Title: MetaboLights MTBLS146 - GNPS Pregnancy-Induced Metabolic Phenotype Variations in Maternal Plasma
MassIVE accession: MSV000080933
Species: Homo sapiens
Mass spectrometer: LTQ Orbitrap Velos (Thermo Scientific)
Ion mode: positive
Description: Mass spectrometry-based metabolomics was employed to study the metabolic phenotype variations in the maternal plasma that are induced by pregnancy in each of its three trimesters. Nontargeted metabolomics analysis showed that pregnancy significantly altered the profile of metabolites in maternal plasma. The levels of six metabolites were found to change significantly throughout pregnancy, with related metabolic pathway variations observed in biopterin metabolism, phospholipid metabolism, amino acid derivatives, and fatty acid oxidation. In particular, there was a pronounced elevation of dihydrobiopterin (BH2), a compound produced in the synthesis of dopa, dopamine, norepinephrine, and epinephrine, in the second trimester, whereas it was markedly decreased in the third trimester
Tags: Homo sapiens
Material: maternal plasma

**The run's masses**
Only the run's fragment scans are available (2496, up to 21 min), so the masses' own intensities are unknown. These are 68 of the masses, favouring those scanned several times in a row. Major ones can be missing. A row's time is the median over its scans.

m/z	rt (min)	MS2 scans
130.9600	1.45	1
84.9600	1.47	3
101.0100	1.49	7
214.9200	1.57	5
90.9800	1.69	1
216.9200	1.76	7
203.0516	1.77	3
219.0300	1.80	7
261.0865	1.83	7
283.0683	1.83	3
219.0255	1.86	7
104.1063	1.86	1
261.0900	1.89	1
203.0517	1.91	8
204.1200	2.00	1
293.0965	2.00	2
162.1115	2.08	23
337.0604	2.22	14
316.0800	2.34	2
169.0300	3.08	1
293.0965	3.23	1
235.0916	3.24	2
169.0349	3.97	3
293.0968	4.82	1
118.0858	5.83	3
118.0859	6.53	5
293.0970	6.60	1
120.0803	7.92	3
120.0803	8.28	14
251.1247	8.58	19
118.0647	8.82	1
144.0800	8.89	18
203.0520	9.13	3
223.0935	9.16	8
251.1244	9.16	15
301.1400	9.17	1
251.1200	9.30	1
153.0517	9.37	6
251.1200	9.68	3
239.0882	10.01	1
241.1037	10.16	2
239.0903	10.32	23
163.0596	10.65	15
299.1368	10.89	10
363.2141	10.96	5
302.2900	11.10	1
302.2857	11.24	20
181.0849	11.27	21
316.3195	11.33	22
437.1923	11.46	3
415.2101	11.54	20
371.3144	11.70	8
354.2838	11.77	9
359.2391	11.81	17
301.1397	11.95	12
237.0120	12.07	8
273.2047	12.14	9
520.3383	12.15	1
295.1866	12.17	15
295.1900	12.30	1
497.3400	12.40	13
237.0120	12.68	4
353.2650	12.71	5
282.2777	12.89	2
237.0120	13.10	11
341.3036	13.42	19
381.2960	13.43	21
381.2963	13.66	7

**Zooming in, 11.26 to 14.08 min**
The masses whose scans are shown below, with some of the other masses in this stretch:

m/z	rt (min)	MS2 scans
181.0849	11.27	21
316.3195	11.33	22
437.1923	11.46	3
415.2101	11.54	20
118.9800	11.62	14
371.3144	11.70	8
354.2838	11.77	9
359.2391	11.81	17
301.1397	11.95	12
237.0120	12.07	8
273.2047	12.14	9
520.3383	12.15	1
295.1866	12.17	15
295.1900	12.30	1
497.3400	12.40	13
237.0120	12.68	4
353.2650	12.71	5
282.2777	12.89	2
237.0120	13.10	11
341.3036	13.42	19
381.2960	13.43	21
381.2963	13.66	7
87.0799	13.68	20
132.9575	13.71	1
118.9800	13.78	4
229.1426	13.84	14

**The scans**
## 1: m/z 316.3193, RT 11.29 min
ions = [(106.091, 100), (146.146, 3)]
Best ion formula, uncertain: C19H42NO2+. This scan alone may not settle the call. Much of the strong signal is not assigned to this ion.

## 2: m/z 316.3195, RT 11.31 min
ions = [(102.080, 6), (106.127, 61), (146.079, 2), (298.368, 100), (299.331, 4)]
Best ion formula, uncertain: C19H42NO2+. This scan alone may not settle the call. Much of the strong signal is not assigned to this ion.

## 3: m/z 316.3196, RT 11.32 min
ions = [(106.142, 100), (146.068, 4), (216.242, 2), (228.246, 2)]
Best ion formula, uncertain: C19H42NO2+. This scan alone may not settle the call. Much of the strong signal is not assigned to this ion.

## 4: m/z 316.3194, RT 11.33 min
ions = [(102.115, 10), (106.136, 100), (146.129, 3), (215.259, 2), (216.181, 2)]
Best ion formula, uncertain: C19H42NO2+. This scan alone may not settle the call. Much of the strong signal is not assigned to this ion.

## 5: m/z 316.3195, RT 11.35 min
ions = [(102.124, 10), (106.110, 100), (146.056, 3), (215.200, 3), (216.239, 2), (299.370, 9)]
Best ion formula, uncertain: C19H42NO2+. This scan alone may not settle the call. Much of the strong signal is not assigned to this ion.

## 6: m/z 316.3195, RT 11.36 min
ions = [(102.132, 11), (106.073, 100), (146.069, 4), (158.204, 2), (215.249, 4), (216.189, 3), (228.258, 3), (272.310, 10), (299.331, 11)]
Best ion formula, uncertain: C19H42NO2+. This scan alone may not settle the call. Much of the strong signal is not assigned to this ion.

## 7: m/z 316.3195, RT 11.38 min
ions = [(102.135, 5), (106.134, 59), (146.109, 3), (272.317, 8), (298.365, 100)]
Best ion formula, uncertain: C19H42NO2+. This scan alone may not settle the call. Much of the strong signal is not assigned to this ion.

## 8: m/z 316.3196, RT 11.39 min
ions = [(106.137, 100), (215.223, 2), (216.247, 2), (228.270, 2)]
Best ion formula, uncertain: C19H42NO2+. This scan alone may not settle the call. Much of the strong signal is not assigned to this ion.

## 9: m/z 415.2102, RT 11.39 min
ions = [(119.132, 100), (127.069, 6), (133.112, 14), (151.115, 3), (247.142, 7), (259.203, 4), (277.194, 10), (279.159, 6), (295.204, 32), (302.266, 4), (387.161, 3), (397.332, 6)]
Best ion formula, uncertain: C24H31O6+. This scan alone may not settle the call. Much of the strong signal is not assigned to this ion.

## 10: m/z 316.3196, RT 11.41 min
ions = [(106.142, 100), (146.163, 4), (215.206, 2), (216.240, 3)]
Best ion formula, uncertain: C19H42NO2+. This scan alone may not settle the call. Much of the strong signal is not assigned to this ion.

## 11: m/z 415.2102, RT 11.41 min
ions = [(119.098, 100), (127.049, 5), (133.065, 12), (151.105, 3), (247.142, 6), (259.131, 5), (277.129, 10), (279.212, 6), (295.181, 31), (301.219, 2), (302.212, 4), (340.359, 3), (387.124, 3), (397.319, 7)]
Best ion formula, uncertain: C24H31O6+. This scan alone may not settle the call. Much of the strong signal is not assigned to this ion.

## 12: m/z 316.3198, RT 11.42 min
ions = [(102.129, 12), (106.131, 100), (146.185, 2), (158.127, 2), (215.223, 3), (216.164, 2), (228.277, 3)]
Best ion formula, uncertain: C19H42NO2+. This scan alone may not settle the call. Much of the strong signal is not assigned to this ion.

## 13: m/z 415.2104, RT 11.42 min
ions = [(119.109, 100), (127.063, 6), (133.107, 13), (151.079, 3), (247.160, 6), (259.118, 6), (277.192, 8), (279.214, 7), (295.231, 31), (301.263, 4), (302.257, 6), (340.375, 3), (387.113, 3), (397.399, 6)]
Best ion formula, uncertain: C24H31O6+. This scan alone may not settle the call. Much of the strong signal is not assigned to this ion.

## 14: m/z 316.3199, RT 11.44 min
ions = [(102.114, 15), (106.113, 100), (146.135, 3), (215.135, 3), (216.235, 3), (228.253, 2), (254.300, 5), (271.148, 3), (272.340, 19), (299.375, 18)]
Best ion formula, uncertain: C19H42NO2+. This scan alone may not settle the call. Much of the strong signal is not assigned to this ion.

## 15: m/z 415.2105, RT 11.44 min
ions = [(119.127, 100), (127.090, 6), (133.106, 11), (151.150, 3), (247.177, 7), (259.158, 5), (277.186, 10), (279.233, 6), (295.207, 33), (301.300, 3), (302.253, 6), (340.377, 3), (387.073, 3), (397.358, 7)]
Best ion formula, uncertain: C24H31O6+. This scan alone may not settle the call. Much of the strong signal is not assigned to this ion.

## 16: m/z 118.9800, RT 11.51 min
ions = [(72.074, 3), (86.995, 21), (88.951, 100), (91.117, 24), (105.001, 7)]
Reads as inorganic or metal-containing ion. This scan alone may not settle the call. Confidence 0.78.

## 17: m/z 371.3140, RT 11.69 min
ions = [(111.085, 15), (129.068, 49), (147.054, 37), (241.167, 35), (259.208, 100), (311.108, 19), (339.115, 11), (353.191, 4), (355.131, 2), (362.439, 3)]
Best ion formula, uncertain: C22H43O4+. This scan alone may not settle the call. Much of the strong signal is not assigned to this ion.

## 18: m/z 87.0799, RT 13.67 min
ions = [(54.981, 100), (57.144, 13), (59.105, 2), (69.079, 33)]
The ion is C5H11O+. This scan alone may not settle the call. Much of the strong signal is not assigned to this ion.

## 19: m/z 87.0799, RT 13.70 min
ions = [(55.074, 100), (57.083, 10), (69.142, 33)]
The ion is C5H11O+. This scan alone may not settle the call. Much of the strong signal is not assigned to this ion.

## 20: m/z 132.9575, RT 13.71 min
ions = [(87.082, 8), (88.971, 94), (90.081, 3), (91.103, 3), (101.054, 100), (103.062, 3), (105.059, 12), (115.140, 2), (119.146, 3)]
Reads as inorganic or metal-containing ion. This scan alone may not settle the call. Confidence 0.72.

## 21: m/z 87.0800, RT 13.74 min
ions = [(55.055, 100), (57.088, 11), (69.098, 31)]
The ion is C5H11O+. This scan alone may not settle the call. Confidence 0.91.
Peak assignments: 55.055 = C4H7+
Structure candidates for C5H10O [M+H]+, most likely first: Isovaleraldehyde, CC(C)CC=O 11%; Pentanal, CCCCC=O 7%; 2-methylbutanal, CCC(C)C=O 5%; something else 77%

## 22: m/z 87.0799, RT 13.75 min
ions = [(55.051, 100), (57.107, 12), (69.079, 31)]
Best ion formula, uncertain: C5H11O+. This scan alone may not settle the call. Much of the strong signal is not assigned to this ion.

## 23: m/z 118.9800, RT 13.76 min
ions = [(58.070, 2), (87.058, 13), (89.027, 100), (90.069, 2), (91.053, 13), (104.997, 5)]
Reads as inorganic or metal-containing ion. This scan alone may not settle the call. Confidence 0.78.

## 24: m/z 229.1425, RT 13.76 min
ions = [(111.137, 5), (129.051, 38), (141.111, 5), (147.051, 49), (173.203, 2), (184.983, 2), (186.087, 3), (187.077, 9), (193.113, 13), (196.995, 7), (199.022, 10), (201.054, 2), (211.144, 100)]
Best ion formula, uncertain: C12H21O4+. This scan alone may not settle the call. Much of the strong signal is not assigned to this ion.

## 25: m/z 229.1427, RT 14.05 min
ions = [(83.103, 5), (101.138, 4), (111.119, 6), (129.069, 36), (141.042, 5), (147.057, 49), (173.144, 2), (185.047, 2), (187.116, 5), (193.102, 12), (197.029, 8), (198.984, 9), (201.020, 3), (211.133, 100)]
Best ion formula, uncertain: C12H21O4+. This scan alone may not settle the call. Confidence 0.81.
Peak assignments: 129.069 = C10H9+; 211.133 = C12H19O3+

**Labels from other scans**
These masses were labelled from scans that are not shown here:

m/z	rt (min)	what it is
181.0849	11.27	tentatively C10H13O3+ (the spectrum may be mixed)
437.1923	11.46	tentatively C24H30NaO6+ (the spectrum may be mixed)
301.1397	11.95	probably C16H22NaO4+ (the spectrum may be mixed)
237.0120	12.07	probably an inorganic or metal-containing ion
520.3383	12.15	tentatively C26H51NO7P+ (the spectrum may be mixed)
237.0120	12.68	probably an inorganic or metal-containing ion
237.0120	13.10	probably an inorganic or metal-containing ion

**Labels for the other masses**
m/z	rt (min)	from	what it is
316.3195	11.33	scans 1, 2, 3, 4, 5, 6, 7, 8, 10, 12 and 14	tentatively C19H42NO2+ (the spectrum may be mixed)
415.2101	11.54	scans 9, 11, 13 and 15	tentatively C24H31O6+ (the spectrum may be mixed)
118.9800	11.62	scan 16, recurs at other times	probably an inorganic or metal-containing ion (perhaps background, or a peak's tail)
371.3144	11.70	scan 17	tentatively C22H43O4+ (the spectrum may be mixed)
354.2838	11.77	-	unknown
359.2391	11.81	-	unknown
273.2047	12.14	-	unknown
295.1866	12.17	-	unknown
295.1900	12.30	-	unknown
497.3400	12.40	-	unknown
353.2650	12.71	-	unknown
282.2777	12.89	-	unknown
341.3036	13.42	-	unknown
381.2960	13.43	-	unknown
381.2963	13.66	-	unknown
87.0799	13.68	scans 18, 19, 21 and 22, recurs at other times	probably C5H11O+ (the spectrum may be mixed) (perhaps background, or a peak's tail)
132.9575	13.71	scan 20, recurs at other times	probably an inorganic or metal-containing ion (perhaps background, or a peak's tail)
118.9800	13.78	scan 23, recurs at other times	probably an inorganic or metal-containing ion (perhaps background, or a peak's tail)
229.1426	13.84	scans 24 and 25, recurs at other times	tentatively C12H21O4+ (the spectrum may be mixed) (perhaps background, or a peak's tail)